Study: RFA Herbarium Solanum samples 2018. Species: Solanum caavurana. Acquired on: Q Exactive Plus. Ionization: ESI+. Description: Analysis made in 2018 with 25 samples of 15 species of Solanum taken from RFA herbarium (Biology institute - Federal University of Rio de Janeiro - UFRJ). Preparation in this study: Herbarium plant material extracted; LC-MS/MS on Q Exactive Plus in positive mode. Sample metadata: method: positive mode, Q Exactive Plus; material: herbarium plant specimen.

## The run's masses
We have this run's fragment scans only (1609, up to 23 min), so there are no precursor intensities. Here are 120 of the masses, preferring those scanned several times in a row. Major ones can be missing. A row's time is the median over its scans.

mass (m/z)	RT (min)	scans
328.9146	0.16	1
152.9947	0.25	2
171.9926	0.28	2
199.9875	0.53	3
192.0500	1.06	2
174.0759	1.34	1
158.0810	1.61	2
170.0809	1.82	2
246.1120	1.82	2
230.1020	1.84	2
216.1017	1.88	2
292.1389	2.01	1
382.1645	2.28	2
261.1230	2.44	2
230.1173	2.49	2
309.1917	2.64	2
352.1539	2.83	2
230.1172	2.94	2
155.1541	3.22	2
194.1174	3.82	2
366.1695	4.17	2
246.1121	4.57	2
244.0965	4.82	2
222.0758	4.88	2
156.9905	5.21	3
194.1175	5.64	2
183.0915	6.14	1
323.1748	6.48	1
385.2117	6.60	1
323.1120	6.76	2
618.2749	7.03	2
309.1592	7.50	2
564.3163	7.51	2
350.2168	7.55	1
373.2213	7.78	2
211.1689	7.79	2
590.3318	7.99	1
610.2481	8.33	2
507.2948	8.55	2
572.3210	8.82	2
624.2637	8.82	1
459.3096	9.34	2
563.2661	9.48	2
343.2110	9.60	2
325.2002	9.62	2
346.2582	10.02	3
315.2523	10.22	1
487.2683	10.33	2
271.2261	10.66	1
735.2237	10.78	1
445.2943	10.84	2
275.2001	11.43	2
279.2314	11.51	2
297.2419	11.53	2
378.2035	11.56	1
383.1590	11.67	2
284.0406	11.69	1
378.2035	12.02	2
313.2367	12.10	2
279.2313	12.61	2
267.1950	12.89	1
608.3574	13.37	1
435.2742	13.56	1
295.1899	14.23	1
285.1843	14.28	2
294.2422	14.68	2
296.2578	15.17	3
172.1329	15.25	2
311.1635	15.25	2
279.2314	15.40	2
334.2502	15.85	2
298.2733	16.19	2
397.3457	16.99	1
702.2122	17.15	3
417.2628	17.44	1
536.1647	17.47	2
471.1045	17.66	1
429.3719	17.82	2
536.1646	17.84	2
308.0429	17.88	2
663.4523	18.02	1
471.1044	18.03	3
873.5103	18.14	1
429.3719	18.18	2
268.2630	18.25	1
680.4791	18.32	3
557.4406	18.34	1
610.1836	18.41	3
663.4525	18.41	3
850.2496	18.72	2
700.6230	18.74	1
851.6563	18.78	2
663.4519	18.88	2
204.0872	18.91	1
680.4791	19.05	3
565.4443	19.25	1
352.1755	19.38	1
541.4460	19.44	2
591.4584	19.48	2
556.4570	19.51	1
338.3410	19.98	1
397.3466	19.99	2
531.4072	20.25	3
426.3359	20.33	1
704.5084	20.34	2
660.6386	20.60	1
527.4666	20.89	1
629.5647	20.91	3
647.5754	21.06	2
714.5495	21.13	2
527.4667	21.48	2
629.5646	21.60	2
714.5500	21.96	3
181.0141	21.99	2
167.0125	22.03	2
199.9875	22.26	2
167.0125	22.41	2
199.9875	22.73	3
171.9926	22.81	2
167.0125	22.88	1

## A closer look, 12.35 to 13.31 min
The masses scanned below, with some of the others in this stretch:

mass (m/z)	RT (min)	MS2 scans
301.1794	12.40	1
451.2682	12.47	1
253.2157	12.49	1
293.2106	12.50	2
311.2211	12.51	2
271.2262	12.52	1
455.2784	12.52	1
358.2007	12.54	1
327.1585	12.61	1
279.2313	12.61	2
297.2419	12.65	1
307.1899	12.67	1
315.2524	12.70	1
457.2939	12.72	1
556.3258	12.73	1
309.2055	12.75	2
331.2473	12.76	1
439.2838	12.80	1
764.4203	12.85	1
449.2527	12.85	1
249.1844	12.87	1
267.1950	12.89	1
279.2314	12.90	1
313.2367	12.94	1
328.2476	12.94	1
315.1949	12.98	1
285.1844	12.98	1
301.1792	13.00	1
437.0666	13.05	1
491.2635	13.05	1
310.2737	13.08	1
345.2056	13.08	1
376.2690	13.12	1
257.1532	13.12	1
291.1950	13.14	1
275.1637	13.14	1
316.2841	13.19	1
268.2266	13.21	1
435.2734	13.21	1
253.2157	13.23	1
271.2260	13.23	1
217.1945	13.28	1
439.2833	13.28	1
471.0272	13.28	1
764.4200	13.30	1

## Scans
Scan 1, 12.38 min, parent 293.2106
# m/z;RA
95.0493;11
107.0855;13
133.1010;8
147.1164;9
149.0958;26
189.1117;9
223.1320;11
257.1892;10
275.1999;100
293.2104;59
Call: The ion is C18H29O3+.
Peak formulas, by exact mass: 95.0493 = C6H7O+ (C12H22O2 lost) | 107.0855 = C8H11+ (C10H18O3 lost) | 133.1010 = C10H13+ (C8H16O3 lost) | 147.1164 = C11H15+ (C7H14O3 lost) | 149.0958 = C10H13O+ (C8H16O2 lost) | 223.1320 = C13H19O3+ (C5H10 lost) | 257.1892 = C18H25O+ (2 H2O lost) | 275.1999 = C18H27O2+ (H2O lost) | 293.2104 = C18H29O3+ (precursor)

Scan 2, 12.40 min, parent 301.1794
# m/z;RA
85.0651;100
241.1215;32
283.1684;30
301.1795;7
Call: Likely formula C19H24O3 ([M+H]+, ion C19H25O3+).
Peak formulas, by exact mass: 85.0651 = C5H9O+ | 241.1215 = C16H17O2+ (C3H8O lost) | 283.1684 = C19H23O2+ (H2O lost) | 301.1795 = C19H25O3+ (precursor)

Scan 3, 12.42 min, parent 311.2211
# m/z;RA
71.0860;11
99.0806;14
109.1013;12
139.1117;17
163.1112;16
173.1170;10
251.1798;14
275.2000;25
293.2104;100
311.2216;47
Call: The ion is C18H31O4+.
Peak formulas, by exact mass: 71.0860 = C5H11+ | 99.0806 = C6H11O+ | 109.1013 = C8H13+ | 139.1117 = C9H15O+ (C9H16O3 lost) | 163.1112 = C11H15O+ (C7H16O3 lost) | 173.1170 = C9H17O3+ (C9H14O lost) | 275.2000 = C18H27O2+ (2 H2O lost) | 293.2104 = C18H29O3+ (H2O lost) | 311.2216 = C18H31O4+ (precursor)

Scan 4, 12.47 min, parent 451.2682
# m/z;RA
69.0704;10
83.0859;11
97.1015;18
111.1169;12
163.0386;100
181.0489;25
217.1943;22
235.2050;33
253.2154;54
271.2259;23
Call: Likely formula C25H38O7 ([M+H]+, ion C25H39O7+).
Candidates for C25H38O7 [M+H]+, with the chance of each: 0.11 O=C(O)CCCCCCCCC(CCCCCCO)OC(=O)C=Cc1ccc(O)c(O)c1 (in silico) | 0.89 not listed
Peak formulas, by exact mass: 69.0704 = C5H9+ | 83.0859 = C6H11+ | 97.1015 = C7H13+ | 111.1169 = C8H15+ | 163.0386 = C9H7O3+ | 181.0489 = C9H9O4+ | 217.1943 = C16H25+ | 235.2050 = C16H27O+ | 253.2154 = C16H29O2+ (C9H10O5 lost) | 271.2259 = C16H31O3+ (C9H8O4 lost)

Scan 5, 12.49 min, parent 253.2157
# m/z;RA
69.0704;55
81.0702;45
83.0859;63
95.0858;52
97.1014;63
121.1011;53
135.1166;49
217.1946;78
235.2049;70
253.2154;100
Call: The ion is C16H29O2+.
Peak formulas, by exact mass: 69.0704 = C5H9+ (C11H20O2 lost) | 81.0702 = C6H9+ (C10H20O2 lost) | 83.0859 = C6H11+ (C10H18O2 lost) | 95.0858 = C7H11+ (C9H18O2 lost) | 97.1014 = C7H13+ (C9H16O2 lost) | 121.1011 = C9H13+ (C7H16O2 lost) | 135.1166 = C10H15+ (C6H14O2 lost) | 217.1946 = C16H25+ (2 H2O lost) | 235.2049 = C16H27O+ (H2O lost) | 253.2154 = C16H29O2+ (precursor)

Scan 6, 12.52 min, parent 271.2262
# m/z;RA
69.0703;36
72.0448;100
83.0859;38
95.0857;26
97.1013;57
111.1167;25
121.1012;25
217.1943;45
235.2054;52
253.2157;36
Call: The ion is C16H31O3+.
Peak formulas, by exact mass: 69.0703 = C5H9+ | 83.0859 = C6H11+ (C10H20O3 lost) | 95.0857 = C7H11+ (C9H20O3 lost) | 97.1013 = C7H13+ (C9H18O3 lost) | 111.1167 = C8H15+ (C8H16O3 lost) | 121.1012 = C9H13+ | 217.1943 = C16H25+ (3 H2O lost) | 235.2054 = C16H27O+ (2 H2O lost) | 253.2157 = C16H29O2+ (H2O lost)

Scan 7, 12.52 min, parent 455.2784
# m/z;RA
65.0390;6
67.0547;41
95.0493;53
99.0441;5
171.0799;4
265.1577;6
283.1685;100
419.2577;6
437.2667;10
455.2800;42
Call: Likely formula C28H38O5 ([M+H]+, ion C28H39O5+).
Peak formulas, by exact mass: 65.0390 = C5H5+ | 67.0547 = C5H7+ | 95.0493 = C6H7O+ | 99.0441 = C5H7O2+ | 171.0799 = C12H11O+ | 265.1577 = C19H21O+ (C9H18O4 lost) | 283.1685 = C19H23O2+ (C9H16O3 lost) | 419.2577 = C28H35O3+ (2 H2O lost) | 455.2800 = C28H39O5+ (precursor)

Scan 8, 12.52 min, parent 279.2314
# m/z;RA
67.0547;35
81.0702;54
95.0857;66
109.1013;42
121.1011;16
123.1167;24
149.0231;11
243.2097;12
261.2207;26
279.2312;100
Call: The ion is C18H31O2+. Likely class: Fatty Acyls.
Peak formulas, by exact mass: 67.0547 = C5H7+ | 81.0702 = C6H9+ (C12H22O2 lost) | 95.0857 = C7H11+ (C11H20O2 lost) | 109.1013 = C8H13+ (C10H18O2 lost) | 121.1011 = C9H13+ (C9H18O2 lost) | 123.1167 = C9H15+ (C9H16O2 lost) | 243.2097 = C18H27+ (2 H2O lost) | 261.2207 = C18H29O+ (H2O lost) | 279.2312 = C18H31O2+ (precursor)

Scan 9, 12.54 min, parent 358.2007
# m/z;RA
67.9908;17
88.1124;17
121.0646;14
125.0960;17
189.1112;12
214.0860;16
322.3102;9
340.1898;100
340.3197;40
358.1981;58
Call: Losses from the precursor: H2O to 340.1898. By mass alone: 125.0960 C8H13O+, 121.0646 C8H9O+, 88.1124 C5H14N+. No confident formula. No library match.

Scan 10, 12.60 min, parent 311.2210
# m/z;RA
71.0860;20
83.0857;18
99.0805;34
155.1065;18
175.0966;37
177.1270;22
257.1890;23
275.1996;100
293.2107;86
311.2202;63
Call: The ion is C18H31O4+.
Peak formulas, by exact mass: 71.0860 = C5H11+ | 83.0857 = C6H11+ | 99.0805 = C6H11O+ | 155.1065 = C9H15O2+ (C9H16O2 lost) | 175.0966 = C8H15O4+ (C10H16 lost) | 177.1270 = C12H17O+ (C6H14O3 lost) | 257.1890 = C18H25O+ (3 H2O lost) | 275.1996 = C18H27O2+ (2 H2O lost) | 293.2107 = C18H29O3+ (H2O lost) | 311.2202 = C18H31O4+ (precursor)

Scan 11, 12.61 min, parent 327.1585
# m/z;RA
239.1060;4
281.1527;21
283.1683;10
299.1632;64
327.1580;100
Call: The ion is C20H23O4+.
Candidates for C20H22O4 [M+H]+, with the chance of each: 0.24 triptonolide, CC(C)c1ccc2c(c1O)C(=O)CC1C3=C(CCC21C)C(=O)OC3 | 0.11 CC(C)C1=CC2=CC3OC(=O)C4(C)CCC=C(C2=C(O)C1=O)C34C | 0.09 CC(C)c1cc2c(cc1O)C1(C)CCCC3(C)C(=O)OC(=C31)C2=O | 0.05 Triptoquinonide, CC(C)C1=CC(=O)C2=C(CCC3C4=C(CCC23C)C(=O)OC4)C1=O | 0.51 not listed
Peak formulas, by exact mass: 239.1060 = C16H15O2+ (C4H8O2 lost) | 281.1527 = C19H21O2+ (CH2O2 lost) | 283.1683 = C19H23O2+ (CO2 lost) | 299.1632 = C19H23O3+ (CO lost) | 327.1580 = C20H23O4+ (precursor)

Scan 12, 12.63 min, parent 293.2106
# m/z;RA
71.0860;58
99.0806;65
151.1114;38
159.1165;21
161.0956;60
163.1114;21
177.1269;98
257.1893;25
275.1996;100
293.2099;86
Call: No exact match. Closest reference: FA 18:3;O ([M+H]+ 295.2268), shifted by -2.0157 (-H2). (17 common, 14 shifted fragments) That gives C18H28O3 ([M+H]+). The link is tentative.
Peak formulas, by exact mass: 71.0860 = C5H11+ | 99.0806 = C6H11O+ (C12H18O2 lost) | 151.1114 = C10H15O+ (C8H14O2 lost) | 159.1165 = C12H15+ (C6H14O3 lost) | 161.0956 = C11H13O+ (C7H16O2 lost) | 163.1114 = C11H15O+ (C7H14O2 lost) | 177.1269 = C12H17O+ (C6H12O2 lost) | 275.1996 = C18H27O2+ (H2O lost) | 293.2099 = C18H29O3+ (precursor)

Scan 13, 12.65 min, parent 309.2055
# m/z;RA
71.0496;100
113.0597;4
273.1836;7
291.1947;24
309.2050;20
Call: The ion is C18H29O4+.
Peak formulas, by exact mass: 71.0496 = C4H7O+ | 273.1836 = C18H25O2+ (2 H2O lost) | 291.1947 = C18H27O3+ (H2O lost) | 309.2050 = C18H29O4+ (precursor)

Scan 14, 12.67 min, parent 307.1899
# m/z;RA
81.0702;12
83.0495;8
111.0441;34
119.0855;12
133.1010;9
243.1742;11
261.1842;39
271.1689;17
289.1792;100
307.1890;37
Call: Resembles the [M+H-2H2O]+ spectrum of FA 18:2;O3 (m/z 293.2111); the precursor differs by +O -H2. (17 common, 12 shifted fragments) Ion formula C18H27O4+. The scaffold is a hypothesis.
Peak formulas, by exact mass: 81.0702 = C6H9+ | 83.0495 = C5H7O+ | 111.0441 = C6H7O2+ (C12H20O2 lost) | 119.0855 = C9H11+ (C9H16O4 lost) | 133.1010 = C10H13+ (C8H14O4 lost) | 243.1742 = C17H23O+ (CH2O2 + H2O lost) | 261.1842 = C17H25O2+ (CH2O2 lost) | 271.1689 = C18H23O2+ (2 H2O lost) | 289.1792 = C18H25O3+ (H2O lost) | 307.1890 = C18H27O4+ (precursor)

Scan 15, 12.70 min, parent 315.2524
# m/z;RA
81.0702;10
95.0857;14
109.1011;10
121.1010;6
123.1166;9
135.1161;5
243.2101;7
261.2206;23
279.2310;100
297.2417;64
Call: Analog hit: FA 18:2;O3 | [M+H-H2O]+ | delta +4.0313 | +H4. (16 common, 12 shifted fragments) Ion formula C18H35O4+. The link is tentative.
Peak formulas, by exact mass: 81.0702 = C6H9+ | 95.0857 = C7H11+ | 109.1011 = C8H13+ | 121.1010 = C9H13+ | 123.1166 = C9H15+ (C9H20O4 lost) | 135.1161 = C10H15+ | 243.2101 = C18H27+ | 261.2206 = C18H29O+ (3 H2O lost) | 279.2310 = C18H31O2+ (2 H2O lost) | 297.2417 = C18H33O3+ (H2O lost)

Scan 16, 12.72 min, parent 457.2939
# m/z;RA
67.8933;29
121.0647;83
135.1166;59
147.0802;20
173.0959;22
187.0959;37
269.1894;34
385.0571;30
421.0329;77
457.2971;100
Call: The ion is C28H41O5+.
Peak formulas, by exact mass: 121.0647 = C8H9O+ | 135.1166 = C10H15+ | 147.0802 = C10H11O+ | 173.0959 = C12H13O+ | 187.0959 = C9H15O4+ | 269.1894 = C19H25O+ (C9H16O4 lost) | 457.2971 = C28H41O5+ (precursor)

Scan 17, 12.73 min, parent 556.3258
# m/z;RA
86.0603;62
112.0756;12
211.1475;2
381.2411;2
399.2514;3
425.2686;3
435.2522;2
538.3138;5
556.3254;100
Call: Best ion formula, uncertain: C32H46NO7+.
Peak formulas, by exact mass: 86.0603 = C4H8NO+ | 112.0756 = C6H10NO+ | 211.1475 = C16H19+ | 399.2514 = C25H35O4+ (C7H11NO3 lost) | 425.2686 = C27H37O4+ (C5H9NO3 lost) | 556.3254 = C32H46NO7+ (precursor)

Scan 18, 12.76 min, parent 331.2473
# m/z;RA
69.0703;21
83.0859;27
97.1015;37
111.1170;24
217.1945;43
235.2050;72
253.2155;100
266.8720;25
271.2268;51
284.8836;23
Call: Likely formula C18H34O5 ([M+H]+, ion C18H35O5+).
Candidates for C18H34O5 [M+H]+, with the chance of each: 0.05 CC(=O)OC(CCCCCCO)CCCCCCCCC(=O)O (in silico) | 0.05 CC(=O)OC(CCCCCCCO)CCCCCCCC(=O)O (in silico) | 0.90 not listed
Peak formulas, by exact mass: 69.0703 = C5H9+ | 83.0859 = C6H11+ | 97.1015 = C7H13+ | 111.1170 = C8H15+ | 217.1945 = C16H25+ | 235.2050 = C16H27O+ | 253.2155 = C16H29O2+ (C2H6O3 lost) | 271.2268 = C16H31O3+ (C2H4O2 lost)

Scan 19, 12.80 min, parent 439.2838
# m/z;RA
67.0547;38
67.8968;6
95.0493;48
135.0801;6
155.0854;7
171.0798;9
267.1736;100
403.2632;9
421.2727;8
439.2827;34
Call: The ion is C28H39O4+.
Peak formulas, by exact mass: 67.0547 = C5H7+ | 95.0493 = C6H7O+ | 135.0801 = C9H11O+ | 155.0854 = C12H11+ | 171.0798 = C12H11O+ | 267.1736 = C19H23O+ (C9H16O3 lost) | 403.2632 = C28H35O2+ (2 H2O lost) | 421.2727 = C28H37O3+ (H2O lost) | 439.2827 = C28H39O4+ (precursor)

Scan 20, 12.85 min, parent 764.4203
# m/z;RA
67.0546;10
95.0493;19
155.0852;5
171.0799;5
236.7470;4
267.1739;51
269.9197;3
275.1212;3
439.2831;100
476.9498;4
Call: By mass alone: 95.0493 C6H7O+, 67.0546 C5H7+. No confident formula. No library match.

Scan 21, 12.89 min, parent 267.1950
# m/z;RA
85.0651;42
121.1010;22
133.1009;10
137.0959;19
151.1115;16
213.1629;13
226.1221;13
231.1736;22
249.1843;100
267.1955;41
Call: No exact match. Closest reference: FA 18:2;O ([M+H]+ 297.2424), shifted by -30.0470 (-C2H6). 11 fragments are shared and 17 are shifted. Ion C16H27O3+, neutral C16H26O3. The formula is firmer than the structure.
Peak formulas, by exact mass: 121.1010 = C9H13+ (C7H14O3 lost) | 133.1009 = C10H13+ (C6H14O3 lost) | 137.0959 = C9H13O+ (C7H14O2 lost) | 151.1115 = C10H15O+ (C6H12O2 lost) | 213.1629 = C16H21+ (3 H2O lost) | 231.1736 = C16H23O+ (2 H2O lost) | 249.1843 = C16H25O2+ (H2O lost) | 267.1955 = C16H27O3+ (precursor)

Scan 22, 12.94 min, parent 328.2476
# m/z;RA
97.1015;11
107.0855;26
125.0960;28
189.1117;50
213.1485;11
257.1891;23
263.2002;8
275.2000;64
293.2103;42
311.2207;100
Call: The ion is C18H34NO4+.
Peak formulas, by exact mass: 97.1015 = C7H13+ | 107.0855 = C8H11+ | 125.0960 = C8H13O+ | 189.1117 = C9H17O4+ (C9H17N lost) | 213.1485 = C12H21O3+ (C6H13NO lost) | 257.1891 = C18H25O+ | 263.2002 = C17H27O2+ | 275.2000 = C18H27O2+ (2 H2O + NH3 lost) | 293.2103 = C18H29O3+ (H2O + NH3 lost) | 311.2207 = C18H31O4+ (NH3 lost)

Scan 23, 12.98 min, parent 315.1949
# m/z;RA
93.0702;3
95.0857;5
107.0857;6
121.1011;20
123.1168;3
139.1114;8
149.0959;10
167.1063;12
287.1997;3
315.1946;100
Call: The ion is C20H27O3+.
Peak formulas, by exact mass: 93.0702 = C7H9+ | 95.0857 = C7H11+ | 107.0857 = C8H11+ | 121.1011 = C9H13+ (C11H14O3 lost) | 123.1168 = C9H15+ (C11H12O3 lost) | 139.1114 = C9H15O+ (C11H12O2 lost) | 149.0959 = C10H13O+ (C10H14O2 lost) | 167.1063 = C10H15O2+ (C10H12O lost) | 287.1997 = C19H27O2+ (CO lost) | 315.1946 = C20H27O3+ (precursor)

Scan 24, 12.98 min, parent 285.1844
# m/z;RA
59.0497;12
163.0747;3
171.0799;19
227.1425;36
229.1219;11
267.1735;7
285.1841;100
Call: The ion is C19H25O2+.
Peak formulas, by exact mass: 59.0497 = C3H7O+ | 163.0747 = C10H11O2+ (C9H14 lost) | 171.0799 = C12H11O+ (C7H14O lost) | 227.1425 = C16H19O+ (C3H6O lost) | 229.1219 = C15H17O2+ (C4H8 lost) | 267.1735 = C19H23O+ (H2O lost) | 285.1841 = C19H25O2+ (precursor)

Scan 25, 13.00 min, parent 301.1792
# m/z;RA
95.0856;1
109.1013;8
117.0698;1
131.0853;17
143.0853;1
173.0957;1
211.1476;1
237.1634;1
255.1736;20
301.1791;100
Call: The ion is C19H25O3+.
Peak formulas, by exact mass: 95.0856 = C7H11+ | 109.1013 = C8H13+ (C11H12O3 lost) | 117.0698 = C9H9+ (C10H16O3 lost) | 131.0853 = C10H11+ (C9H14O3 lost) | 143.0853 = C11H11+ (C8H14O3 lost) | 173.0957 = C12H13O+ (C7H12O2 lost) | 211.1476 = C16H19+ (C3H6O3 lost) | 237.1634 = C18H21+ (CH2O2 + H2O lost) | 255.1736 = C18H23O+ (CH2O2 lost) | 301.1791 = C19H25O3+ (precursor)

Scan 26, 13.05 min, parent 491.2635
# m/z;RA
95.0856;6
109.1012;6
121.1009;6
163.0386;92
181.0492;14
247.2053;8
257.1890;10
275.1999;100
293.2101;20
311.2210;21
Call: Candidate ion formulas, none certain: C27H39O8+, score 0.82. If C27H39O8+: assigned ions: 311.2210 C18H31O4+, 293.2101 C18H29O3+, 275.1999 C18H27O2+, 257.1890 C18H25O+, 247.2053 C17H27O+, 181.0492 C9H9O4+, 163.0386 C9H7O3+, 121.1009 C9H13+, 109.1012 C8H13+, 95.0856 C7H11+. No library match.

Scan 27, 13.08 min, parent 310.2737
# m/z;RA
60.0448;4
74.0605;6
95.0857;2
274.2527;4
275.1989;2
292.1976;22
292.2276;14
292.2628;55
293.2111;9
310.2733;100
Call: The ion is C19H36NO2+.
Peak formulas, by exact mass: 60.0448 = C2H6NO+ | 74.0605 = C3H8NO+ | 95.0857 = C7H11+ | 274.2527 = C19H32N+ (2 H2O lost) | 292.2628 = C19H34NO+ (H2O lost) | 310.2733 = C19H36NO2+ (precursor)

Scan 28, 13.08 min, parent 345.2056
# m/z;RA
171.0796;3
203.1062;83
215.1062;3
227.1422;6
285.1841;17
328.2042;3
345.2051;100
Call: Likely formula C21H28O4 ([M+H]+, ion C21H29O4+).
Candidates for C21H28O4 [M+H]+, with the chance of each: 0.38 Methyl 15-hydroxy-7-oxodehydroabietate, COC(=O)C1(C)CCCC2(C)c3ccc(C(C)(C)O)cc3C(=O)CC12 | 0.27 COC(=O)C1(C)CCCC2(C)c3cc(OC)c(C(C)=O)cc3CCC12 | 0.05 COC(=O)C1(C)CCCC2(C)c3cc(O)c(C(C)C)cc3C(=O)CC12 | 0.30 not listed
Peak formulas, by exact mass: 171.0796 = C12H11O+ (C9H18O3 lost) | 203.1062 = C13H15O2+ (C8H14O2 lost) | 227.1422 = C16H19O+ (C5H10O3 lost) | 285.1841 = C19H25O2+ (C2H4O2 lost) | 345.2051 = C21H29O4+ (precursor)

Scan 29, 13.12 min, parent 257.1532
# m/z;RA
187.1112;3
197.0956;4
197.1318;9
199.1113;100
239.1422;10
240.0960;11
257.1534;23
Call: The ion is C17H21O2+.
Peak formulas, by exact mass: 197.0956 = C14H13O+ (C3H8O lost) | 197.1318 = C15H17+ (C2H4O2 lost) | 199.1113 = C14H15O+ (C3H6O lost) | 239.1422 = C17H19O+ (H2O lost) | 257.1534 = C17H21O2+ (precursor)

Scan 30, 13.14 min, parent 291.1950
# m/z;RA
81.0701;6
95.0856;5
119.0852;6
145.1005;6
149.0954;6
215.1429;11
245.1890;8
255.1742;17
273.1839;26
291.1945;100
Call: The ion is C18H27O3+.
Peak formulas, by exact mass: 81.0701 = C6H9+ | 95.0856 = C7H11+ (C11H16O3 lost) | 119.0852 = C9H11+ (C9H16O3 lost) | 145.1005 = C11H13+ (C7H14O3 lost) | 149.0954 = C10H13O+ (C8H14O2 lost) | 215.1429 = C15H19O+ (C3H8O2 lost) | 245.1890 = C17H25O+ (CH2O2 lost) | 255.1742 = C18H23O+ (2 H2O lost) | 273.1839 = C18H25O2+ (H2O lost) | 291.1945 = C18H27O3+ (precursor)

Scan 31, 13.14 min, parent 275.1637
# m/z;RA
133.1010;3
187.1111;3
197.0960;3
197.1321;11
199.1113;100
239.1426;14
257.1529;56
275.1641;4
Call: The ion is C17H23O3+.
Peak formulas, by exact mass: 197.1321 = C15H17+ (C2H6O3 lost) | 199.1113 = C14H15O+ (C3H8O2 lost) | 239.1426 = C17H19O+ (2 H2O lost) | 257.1529 = C17H21O2+ (H2O lost) | 275.1641 = C17H23O3+ (precursor)

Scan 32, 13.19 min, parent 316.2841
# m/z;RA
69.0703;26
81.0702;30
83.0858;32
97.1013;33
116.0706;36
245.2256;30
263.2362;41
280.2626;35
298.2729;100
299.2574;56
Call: The ion is C18H38NO3+.
Peak formulas, by exact mass: 69.0703 = C5H9+ | 81.0702 = C6H9+ | 83.0858 = C6H11+ | 97.1013 = C7H13+ | 245.2256 = C18H29+ | 263.2362 = C18H31O+ (2 H2O + NH3 lost) | 280.2626 = C18H34NO+ (2 H2O lost) | 298.2729 = C18H36NO2+ (H2O lost) | 299.2574 = C18H35O3+ (NH3 lost)

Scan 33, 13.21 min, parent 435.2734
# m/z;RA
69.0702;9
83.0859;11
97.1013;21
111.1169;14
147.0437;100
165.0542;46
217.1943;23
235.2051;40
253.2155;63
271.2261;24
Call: The ion is C25H39O6+.
Peak formulas, by exact mass: 69.0702 = C5H9+ | 83.0859 = C6H11+ | 97.1013 = C7H13+ | 111.1169 = C8H15+ | 147.0437 = C9H7O2+ | 165.0542 = C9H9O3+ | 217.1943 = C16H25+ | 235.2051 = C16H27O+ | 253.2155 = C16H29O2+ (C9H10O4 lost) | 271.2261 = C16H31O3+ (C9H8O3 lost)

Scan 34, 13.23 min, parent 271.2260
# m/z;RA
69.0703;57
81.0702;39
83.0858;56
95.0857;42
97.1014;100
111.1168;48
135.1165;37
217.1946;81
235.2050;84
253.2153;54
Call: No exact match. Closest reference: 16-hydroxypalmitic acid, O=C(O)CCCCCCCCCCCCCCCO ([M+H]+ 273.2424), shifted by -2.0157 (-H2). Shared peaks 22, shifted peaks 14. That gives C16H30O3 ([M+H]+). Reads as two fewer hydrogens (one more ring or double bond). The scaffold is a hypothesis.
Peak formulas, by exact mass: 69.0703 = C5H9+ | 81.0702 = C6H9+ (C10H22O3 lost) | 83.0858 = C6H11+ (C10H20O3 lost) | 95.0857 = C7H11+ (C9H20O3 lost) | 97.1014 = C7H13+ (C9H18O3 lost) | 111.1168 = C8H15+ (C8H16O3 lost) | 135.1165 = C10H15+ | 217.1946 = C16H25+ (3 H2O lost) | 235.2050 = C16H27O+ (2 H2O lost) | 253.2153 = C16H29O2+ (H2O lost)

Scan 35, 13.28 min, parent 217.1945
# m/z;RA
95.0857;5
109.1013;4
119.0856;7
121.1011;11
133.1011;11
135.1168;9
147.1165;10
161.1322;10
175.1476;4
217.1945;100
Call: The ion is C16H25+.
Peak formulas, by exact mass: 95.0857 = C7H11+ (C9H14 lost) | 109.1013 = C8H13+ (C8H12 lost) | 119.0856 = C9H11+ (C7H14 lost) | 121.1011 = C9H13+ (C7H12 lost) | 133.1011 = C10H13+ (C6H12 lost) | 135.1168 = C10H15+ (C6H10 lost) | 147.1165 = C11H15+ (C5H10 lost) | 161.1322 = C12H17+ (C4H8 lost) | 175.1476 = C13H19+ (C3H6 lost) | 217.1945 = C16H25+ (precursor)

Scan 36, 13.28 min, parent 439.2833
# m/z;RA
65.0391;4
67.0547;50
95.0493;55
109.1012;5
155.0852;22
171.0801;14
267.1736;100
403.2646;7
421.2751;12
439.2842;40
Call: Likely formula C28H38O4 ([M+H]+, ion C28H39O4+).
Peak formulas, by exact mass: 65.0391 = C5H5+ | 67.0547 = C5H7+ | 95.0493 = C6H7O+ | 109.1012 = C8H13+ | 155.0852 = C12H11+ | 171.0801 = C12H11O+ | 267.1736 = C19H23O+ (C9H16O3 lost) | 439.2842 = C28H39O4+ (precursor)

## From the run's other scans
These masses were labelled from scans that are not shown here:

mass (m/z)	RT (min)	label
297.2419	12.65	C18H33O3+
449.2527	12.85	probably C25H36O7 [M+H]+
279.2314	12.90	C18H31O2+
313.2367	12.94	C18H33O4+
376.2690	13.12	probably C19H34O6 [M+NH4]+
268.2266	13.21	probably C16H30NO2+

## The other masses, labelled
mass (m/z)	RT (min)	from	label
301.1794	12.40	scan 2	probably C19H24O3 [M+H]+
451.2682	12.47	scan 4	probably C25H38O7 [M+H]+
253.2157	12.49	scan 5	C16H29O2+
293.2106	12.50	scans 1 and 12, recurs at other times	probably C18H28O3 [M+H]+ (perhaps background, or a peak's tail)
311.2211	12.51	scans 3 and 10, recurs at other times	C18H31O4+ (perhaps background, or a peak's tail)
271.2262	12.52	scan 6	C16H31O3+
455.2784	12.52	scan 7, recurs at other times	probably C28H38O5 [M+H]+ (perhaps background, or a peak's tail)
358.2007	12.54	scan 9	unknown
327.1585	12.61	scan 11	C20H23O4+
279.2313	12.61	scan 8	C18H31O2+
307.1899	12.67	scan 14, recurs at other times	C18H27O4+ (perhaps background, or a peak's tail)
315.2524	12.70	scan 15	C18H35O4+
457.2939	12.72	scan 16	C28H41O5+
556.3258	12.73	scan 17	tentatively C32H46NO7+
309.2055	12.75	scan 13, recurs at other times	C18H29O4+ (perhaps background, or a peak's tail)
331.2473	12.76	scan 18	probably C18H34O5 [M+H]+
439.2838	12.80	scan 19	C28H39O4+
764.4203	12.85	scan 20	unknown
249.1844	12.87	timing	probably [M+H-H2O]+ of the molecule that gives 267.1950 (C16H26O3)
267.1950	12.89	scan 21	probably C16H26O3 [M+H]+
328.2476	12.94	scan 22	C18H34NO4+
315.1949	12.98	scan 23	C20H27O3+
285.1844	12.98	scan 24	C19H25O2+
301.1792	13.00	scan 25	C19H25O3+
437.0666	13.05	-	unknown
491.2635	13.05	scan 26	unknown
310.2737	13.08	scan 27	C19H36NO2+
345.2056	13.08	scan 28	probably C21H28O4 [M+H]+
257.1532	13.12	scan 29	C17H21O2+
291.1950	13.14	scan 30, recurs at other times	C18H27O3+ (perhaps background, or a peak's tail)
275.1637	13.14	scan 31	C17H23O3+
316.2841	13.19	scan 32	C18H38NO3+
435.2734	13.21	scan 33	C25H39O6+
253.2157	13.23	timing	probably [M+H-H2O]+ of the molecule that gives 271.2260 (C16H30O3)
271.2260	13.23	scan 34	probably C16H30O3 [M+H]+
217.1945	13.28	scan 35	C16H25+
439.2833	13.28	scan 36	probably C28H38O4 [M+H]+
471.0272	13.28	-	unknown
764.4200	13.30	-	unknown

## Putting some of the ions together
- At 12.89 min, 2 masses probably come from one molecule, C16H26O3: 267.1950 [M+H]+ and 249.1844 [M+H-H2O]+.
- At 13.23 min, 2 masses probably come from one molecule, C16H30O3: 271.2260 [M+H]+ and 253.2157 [M+H-H2O]+.